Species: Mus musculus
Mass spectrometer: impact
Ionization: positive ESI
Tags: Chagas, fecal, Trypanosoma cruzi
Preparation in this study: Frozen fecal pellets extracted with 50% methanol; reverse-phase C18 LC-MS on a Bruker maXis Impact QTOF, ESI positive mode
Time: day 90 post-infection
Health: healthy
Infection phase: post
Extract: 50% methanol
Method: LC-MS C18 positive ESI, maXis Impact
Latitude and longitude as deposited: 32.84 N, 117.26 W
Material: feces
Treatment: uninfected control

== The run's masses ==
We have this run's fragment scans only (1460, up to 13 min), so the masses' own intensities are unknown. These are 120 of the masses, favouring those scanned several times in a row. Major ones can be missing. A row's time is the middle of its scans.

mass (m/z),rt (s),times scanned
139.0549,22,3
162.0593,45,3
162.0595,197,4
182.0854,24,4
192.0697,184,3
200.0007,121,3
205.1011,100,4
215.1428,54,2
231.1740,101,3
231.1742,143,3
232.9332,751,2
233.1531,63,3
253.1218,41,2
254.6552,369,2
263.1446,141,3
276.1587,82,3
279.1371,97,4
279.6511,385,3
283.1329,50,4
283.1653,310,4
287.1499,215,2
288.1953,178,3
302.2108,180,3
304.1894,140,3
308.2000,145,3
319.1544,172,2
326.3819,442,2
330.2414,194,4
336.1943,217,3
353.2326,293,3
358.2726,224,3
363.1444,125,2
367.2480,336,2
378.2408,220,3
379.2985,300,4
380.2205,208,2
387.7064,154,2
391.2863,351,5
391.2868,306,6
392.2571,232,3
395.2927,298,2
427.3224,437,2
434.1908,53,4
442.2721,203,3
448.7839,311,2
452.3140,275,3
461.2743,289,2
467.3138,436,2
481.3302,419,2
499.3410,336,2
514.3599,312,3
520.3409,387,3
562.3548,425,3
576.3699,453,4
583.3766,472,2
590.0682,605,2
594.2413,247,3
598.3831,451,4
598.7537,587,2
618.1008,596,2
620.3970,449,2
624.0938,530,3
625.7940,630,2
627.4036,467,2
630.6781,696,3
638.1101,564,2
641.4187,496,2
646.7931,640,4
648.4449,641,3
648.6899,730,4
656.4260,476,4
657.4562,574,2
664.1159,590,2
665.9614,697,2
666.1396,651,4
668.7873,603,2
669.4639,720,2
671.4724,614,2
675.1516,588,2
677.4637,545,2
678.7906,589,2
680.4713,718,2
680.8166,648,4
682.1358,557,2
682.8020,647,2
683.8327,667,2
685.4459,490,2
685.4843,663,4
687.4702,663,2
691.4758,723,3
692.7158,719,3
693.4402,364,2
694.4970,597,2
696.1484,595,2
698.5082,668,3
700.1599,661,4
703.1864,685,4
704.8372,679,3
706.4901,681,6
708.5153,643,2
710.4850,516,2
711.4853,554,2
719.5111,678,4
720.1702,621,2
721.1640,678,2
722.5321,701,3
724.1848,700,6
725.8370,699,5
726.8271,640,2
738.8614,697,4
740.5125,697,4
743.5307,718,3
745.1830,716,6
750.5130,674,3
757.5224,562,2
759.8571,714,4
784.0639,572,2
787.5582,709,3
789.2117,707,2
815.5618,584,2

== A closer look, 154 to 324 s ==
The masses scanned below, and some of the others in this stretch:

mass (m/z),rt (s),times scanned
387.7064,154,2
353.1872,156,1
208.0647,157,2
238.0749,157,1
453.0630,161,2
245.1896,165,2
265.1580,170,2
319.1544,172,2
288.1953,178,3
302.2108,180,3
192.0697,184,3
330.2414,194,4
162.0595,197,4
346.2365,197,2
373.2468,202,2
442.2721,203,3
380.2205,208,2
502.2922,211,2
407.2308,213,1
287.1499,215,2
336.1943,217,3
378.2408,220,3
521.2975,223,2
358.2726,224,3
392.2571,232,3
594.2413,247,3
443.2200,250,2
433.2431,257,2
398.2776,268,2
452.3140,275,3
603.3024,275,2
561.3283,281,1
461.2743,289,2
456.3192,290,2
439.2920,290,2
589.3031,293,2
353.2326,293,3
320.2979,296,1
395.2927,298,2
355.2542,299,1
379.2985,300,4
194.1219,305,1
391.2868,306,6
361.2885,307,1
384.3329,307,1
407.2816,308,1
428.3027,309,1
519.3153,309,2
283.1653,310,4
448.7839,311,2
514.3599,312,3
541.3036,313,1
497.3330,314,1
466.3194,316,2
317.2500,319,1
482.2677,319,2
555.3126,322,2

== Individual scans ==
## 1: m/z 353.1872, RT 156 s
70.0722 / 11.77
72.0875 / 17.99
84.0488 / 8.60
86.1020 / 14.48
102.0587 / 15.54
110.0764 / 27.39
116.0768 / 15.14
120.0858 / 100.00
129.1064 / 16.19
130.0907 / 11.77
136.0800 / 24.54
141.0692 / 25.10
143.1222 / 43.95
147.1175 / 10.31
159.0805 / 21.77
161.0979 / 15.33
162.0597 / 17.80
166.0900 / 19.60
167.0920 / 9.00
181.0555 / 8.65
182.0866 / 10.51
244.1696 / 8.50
Ion formula probably C21H25N2O3+. Much of the strong signal is not assigned to this ion.

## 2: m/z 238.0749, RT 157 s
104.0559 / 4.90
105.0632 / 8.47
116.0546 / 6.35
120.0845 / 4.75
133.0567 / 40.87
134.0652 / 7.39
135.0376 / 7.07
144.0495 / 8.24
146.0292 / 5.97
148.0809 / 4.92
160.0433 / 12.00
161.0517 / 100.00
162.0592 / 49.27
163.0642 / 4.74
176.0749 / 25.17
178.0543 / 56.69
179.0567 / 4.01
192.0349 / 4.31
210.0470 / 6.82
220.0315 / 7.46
Mass differences fit C2H4O2 to 178.0543. Formula candidates: C8H16NO5S+, score 0.68. The first would be C8H15NO5S as [M+H]+. Assuming C8H16NO5S+: fragments: 192.0349 C6H10NO4S+, 178.0543 C6H12NO3S+, 176.0749 C7H14NO2S+, 162.0592 C6H12NO2S+, 160.0433 C6H10NO2S+, 148.0809 C6H14NOS+, 146.0292 C5H8NO2S+, 144.0495 C6H10NOS+, 134.0652 C5H12NOS+, 120.0845 C5H14NS+, 116.0546 C5H10NS+. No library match.

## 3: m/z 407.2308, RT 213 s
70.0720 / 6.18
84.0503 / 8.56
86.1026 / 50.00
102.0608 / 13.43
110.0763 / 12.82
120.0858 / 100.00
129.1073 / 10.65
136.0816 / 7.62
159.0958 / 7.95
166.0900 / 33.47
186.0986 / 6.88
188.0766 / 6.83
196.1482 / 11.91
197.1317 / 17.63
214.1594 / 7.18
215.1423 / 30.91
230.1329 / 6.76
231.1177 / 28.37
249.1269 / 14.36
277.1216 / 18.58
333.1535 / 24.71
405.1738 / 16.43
Ion formula probably C20H31N4O5+.

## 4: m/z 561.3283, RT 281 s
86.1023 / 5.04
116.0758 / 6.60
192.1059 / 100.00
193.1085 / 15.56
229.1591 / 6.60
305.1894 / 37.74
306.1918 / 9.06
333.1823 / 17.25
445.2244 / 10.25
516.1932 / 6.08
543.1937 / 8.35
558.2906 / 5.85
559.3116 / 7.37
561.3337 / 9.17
C29H45N4O7+; most likely C29H44N4O7 as [M+H]+. No structure assigned.

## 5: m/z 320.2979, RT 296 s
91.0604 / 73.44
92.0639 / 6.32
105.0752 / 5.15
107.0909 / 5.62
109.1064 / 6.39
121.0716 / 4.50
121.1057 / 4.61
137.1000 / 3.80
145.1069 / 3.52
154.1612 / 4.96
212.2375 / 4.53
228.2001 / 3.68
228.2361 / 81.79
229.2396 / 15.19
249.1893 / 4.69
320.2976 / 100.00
Ion formula probably C21H38NO+. This scan alone may not settle the call. Much of the strong signal is not assigned to this ion.

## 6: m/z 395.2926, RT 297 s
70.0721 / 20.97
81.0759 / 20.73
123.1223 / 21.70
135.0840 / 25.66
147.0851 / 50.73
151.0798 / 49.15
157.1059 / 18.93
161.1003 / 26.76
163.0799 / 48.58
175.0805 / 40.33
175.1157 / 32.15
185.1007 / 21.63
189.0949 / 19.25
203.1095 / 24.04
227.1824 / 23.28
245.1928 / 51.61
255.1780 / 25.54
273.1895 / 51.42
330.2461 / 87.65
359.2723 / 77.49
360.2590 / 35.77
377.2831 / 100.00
Composition C22H39N2O4+; not identified further. This scan alone may not settle the call. Much of the strong signal is not assigned to this ion.

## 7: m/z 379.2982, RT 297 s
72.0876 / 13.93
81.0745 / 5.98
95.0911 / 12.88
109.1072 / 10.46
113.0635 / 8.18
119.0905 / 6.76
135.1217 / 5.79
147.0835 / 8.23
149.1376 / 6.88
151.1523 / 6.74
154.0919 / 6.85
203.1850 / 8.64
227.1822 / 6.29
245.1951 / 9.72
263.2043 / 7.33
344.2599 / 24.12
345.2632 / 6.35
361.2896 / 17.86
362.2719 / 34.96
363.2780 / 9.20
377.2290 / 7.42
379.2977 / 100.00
Ion formula probably C22H39N2O3+.

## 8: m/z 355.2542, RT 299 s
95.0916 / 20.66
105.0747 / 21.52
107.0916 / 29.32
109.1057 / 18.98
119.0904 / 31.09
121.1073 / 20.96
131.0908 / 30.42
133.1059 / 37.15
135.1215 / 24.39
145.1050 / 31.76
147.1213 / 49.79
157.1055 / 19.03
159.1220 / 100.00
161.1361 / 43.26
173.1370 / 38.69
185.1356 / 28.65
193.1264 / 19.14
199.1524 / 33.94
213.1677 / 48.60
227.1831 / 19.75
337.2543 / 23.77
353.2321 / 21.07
Formula candidates: C18H35N4OS+, score 0.13. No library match.

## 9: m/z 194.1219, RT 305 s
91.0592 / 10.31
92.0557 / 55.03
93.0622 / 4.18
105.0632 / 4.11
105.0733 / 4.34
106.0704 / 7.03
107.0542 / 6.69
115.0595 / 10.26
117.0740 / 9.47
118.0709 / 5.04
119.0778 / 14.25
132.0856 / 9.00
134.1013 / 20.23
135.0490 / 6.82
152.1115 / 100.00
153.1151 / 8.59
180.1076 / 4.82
Mass differences fit C2H2O to 152.1115, C2H4O2 to 134.1013. No confident formula. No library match.

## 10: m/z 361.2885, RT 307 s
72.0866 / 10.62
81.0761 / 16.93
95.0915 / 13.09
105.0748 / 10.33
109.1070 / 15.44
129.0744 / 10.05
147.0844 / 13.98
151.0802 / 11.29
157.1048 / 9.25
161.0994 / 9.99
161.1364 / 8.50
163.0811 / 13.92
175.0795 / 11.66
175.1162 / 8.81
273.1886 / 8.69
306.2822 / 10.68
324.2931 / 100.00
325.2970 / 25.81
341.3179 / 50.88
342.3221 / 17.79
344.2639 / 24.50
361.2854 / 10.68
Ion formula probably C22H37N2O2+. This scan alone may not settle the call. Much of the strong signal is not assigned to this ion.

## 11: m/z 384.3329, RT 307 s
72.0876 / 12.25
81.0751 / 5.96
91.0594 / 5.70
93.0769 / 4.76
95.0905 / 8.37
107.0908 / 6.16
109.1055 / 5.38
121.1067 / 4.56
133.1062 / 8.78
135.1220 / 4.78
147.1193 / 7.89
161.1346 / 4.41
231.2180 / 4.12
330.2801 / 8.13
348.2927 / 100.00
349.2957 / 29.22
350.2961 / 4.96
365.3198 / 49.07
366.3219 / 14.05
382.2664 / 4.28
No confident formula. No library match.

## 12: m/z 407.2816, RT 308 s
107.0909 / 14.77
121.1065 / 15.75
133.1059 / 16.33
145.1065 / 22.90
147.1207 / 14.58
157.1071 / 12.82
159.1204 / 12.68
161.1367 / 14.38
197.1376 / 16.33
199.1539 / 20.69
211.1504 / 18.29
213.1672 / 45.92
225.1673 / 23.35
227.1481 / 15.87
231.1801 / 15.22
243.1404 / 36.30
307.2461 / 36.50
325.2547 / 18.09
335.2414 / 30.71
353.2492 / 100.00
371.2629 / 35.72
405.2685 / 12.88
Ion formula probably C24H39O5+. This scan alone may not settle the call. Much of the strong signal is not assigned to this ion.

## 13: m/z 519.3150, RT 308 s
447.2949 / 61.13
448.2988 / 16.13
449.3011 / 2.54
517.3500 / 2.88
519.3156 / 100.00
Ion formula probably C24H48NaO10+. Another ion of the same compound would help confirm this. (p = 0.73)

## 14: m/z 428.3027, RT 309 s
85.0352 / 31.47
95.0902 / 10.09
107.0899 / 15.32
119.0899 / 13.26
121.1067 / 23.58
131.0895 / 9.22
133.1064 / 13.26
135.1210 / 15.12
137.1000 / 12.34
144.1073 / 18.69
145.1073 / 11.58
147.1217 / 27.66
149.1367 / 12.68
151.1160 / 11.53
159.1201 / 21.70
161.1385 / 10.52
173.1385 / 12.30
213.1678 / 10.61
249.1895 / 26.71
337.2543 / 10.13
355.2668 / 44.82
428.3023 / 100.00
Ion formula probably C23H42NO6+. This scan alone may not settle the call. Much of the strong signal is not assigned to this ion.

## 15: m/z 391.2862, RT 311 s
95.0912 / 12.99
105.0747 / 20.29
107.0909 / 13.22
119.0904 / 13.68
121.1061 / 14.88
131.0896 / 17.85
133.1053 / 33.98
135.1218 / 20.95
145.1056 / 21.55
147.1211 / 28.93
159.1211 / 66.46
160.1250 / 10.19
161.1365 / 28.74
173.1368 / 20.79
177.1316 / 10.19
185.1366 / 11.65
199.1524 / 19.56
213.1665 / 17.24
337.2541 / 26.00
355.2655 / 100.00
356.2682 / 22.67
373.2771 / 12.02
Composition C24H39O4+; not identified further. This scan alone may not settle the call. Much of the strong signal is not assigned to this ion.

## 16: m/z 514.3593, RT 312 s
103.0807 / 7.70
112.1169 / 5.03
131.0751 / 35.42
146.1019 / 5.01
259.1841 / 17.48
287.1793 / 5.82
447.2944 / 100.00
Ion formula probably C24H52NO10+. This scan alone may not settle the call. (p = 0.74).
Peaks: 447.2944 C23H43O8+

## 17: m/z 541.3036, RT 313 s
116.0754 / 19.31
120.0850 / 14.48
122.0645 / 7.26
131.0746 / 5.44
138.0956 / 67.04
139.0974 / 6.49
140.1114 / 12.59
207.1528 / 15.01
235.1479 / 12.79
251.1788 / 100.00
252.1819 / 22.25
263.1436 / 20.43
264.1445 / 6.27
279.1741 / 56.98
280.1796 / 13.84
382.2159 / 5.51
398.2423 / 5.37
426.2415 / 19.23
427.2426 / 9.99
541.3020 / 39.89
C29H41N4O6+; most likely C29H40N4O6 as [M+H]+. No structure assigned. (p = 0.72).
Peaks: 235.1479 C18H19+; 263.1436 C19H19O+; 426.2415 C24H32N3O4+; 427.2426 C28H31N2O2+; 541.3020 precursor

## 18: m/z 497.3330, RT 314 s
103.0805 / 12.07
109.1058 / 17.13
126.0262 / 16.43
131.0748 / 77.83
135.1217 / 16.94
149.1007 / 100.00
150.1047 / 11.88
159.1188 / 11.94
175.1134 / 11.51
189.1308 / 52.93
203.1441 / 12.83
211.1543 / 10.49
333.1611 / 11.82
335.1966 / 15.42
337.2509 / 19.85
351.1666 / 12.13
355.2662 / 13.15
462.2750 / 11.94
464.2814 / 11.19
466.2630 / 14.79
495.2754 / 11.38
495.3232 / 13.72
Ion formula probably C24H49O10+. Another ion of the same compound would help confirm this. Much of the strong signal is not assigned to this ion.

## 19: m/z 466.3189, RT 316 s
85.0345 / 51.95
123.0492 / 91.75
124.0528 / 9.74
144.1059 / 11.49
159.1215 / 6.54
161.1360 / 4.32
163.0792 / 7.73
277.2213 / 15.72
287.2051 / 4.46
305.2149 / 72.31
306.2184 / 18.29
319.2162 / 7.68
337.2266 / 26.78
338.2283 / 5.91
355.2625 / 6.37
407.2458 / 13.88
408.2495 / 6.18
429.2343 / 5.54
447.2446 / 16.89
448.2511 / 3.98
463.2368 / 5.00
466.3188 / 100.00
C26H44NO6+; most likely C26H43NO6 as [M+H]+. No structure assigned.

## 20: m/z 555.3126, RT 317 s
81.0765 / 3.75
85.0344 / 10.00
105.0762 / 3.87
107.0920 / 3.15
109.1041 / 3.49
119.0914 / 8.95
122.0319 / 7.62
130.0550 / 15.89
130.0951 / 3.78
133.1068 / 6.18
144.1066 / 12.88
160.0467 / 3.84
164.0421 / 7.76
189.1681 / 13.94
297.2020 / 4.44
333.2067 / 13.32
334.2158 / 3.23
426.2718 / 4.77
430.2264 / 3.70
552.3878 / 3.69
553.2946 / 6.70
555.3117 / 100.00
Mass differences fit C5H7NO3 to 426.2718. No confident formula. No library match.

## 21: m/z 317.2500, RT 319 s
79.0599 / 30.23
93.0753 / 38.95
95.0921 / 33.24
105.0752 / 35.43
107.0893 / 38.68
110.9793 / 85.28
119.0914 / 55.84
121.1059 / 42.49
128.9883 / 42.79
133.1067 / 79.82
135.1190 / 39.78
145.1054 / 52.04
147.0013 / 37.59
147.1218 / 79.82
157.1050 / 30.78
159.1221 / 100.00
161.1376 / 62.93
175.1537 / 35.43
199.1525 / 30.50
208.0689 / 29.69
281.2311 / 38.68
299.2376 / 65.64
Composition C21H33O2+; not identified further. Possibly formed in the source. Much of the strong signal is not assigned to this ion.

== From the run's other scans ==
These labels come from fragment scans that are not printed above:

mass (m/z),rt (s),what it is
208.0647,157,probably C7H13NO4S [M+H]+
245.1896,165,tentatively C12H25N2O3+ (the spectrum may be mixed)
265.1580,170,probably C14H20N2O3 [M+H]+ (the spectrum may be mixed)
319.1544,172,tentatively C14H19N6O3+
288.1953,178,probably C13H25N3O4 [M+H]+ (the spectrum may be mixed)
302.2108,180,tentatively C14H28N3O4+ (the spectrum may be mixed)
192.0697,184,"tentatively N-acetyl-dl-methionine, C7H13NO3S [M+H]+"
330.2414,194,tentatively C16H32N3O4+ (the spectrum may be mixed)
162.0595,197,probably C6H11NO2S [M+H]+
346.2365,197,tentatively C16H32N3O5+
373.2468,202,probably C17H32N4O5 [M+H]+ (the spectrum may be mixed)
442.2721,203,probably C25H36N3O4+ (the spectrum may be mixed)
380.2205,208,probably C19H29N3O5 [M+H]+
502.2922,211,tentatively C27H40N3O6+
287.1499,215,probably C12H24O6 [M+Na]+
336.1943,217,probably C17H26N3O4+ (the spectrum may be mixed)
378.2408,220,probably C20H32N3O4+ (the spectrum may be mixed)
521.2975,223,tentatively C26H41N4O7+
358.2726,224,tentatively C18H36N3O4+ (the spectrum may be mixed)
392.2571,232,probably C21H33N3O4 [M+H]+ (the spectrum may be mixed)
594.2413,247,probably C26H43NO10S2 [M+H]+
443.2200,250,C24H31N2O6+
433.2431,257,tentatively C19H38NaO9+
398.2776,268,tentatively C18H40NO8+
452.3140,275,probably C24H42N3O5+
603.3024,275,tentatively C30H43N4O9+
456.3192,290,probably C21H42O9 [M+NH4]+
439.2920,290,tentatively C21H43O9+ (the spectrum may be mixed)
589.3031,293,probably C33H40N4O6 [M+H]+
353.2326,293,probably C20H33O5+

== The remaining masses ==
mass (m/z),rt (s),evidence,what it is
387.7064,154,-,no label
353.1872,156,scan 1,tentatively C21H25N2O3+ (the spectrum may be mixed)
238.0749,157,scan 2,no label
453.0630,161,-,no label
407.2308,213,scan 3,tentatively C20H31N4O5+
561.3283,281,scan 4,probably C29H44N4O7 [M+H]+
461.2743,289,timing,probably [M+Na]+ of the molecule that gives 456.3192 (C21H42O9)
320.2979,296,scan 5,tentatively C21H38NO+ (the spectrum may be mixed)
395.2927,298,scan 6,probably C22H39N2O4+ (the spectrum may be mixed)
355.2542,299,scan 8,no label
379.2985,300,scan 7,tentatively C22H39N2O3+
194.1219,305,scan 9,no label
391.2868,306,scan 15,probably C24H39O4+ (the spectrum may be mixed)
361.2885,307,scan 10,tentatively C22H37N2O2+ (the spectrum may be mixed)
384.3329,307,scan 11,no label
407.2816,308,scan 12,tentatively C24H39O5+ (the spectrum may be mixed)
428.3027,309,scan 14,tentatively C23H42NO6+ (the spectrum may be mixed)
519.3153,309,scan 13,tentatively C24H48NaO10+
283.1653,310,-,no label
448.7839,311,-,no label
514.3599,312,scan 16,tentatively C24H52NO10+
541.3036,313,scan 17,probably C29H40N4O6 [M+H]+
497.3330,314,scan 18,tentatively C24H49O10+ (the spectrum may be mixed)
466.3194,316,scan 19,probably C26H43NO6 [M+H]+
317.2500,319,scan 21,probably C21H33O2+ (the spectrum may be mixed)
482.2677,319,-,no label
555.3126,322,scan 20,no label

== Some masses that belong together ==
- At 290 s, 2 masses probably come from one molecule, C21H42O9: 456.3192 [M+NH4]+ and 461.2743 [M+Na]+.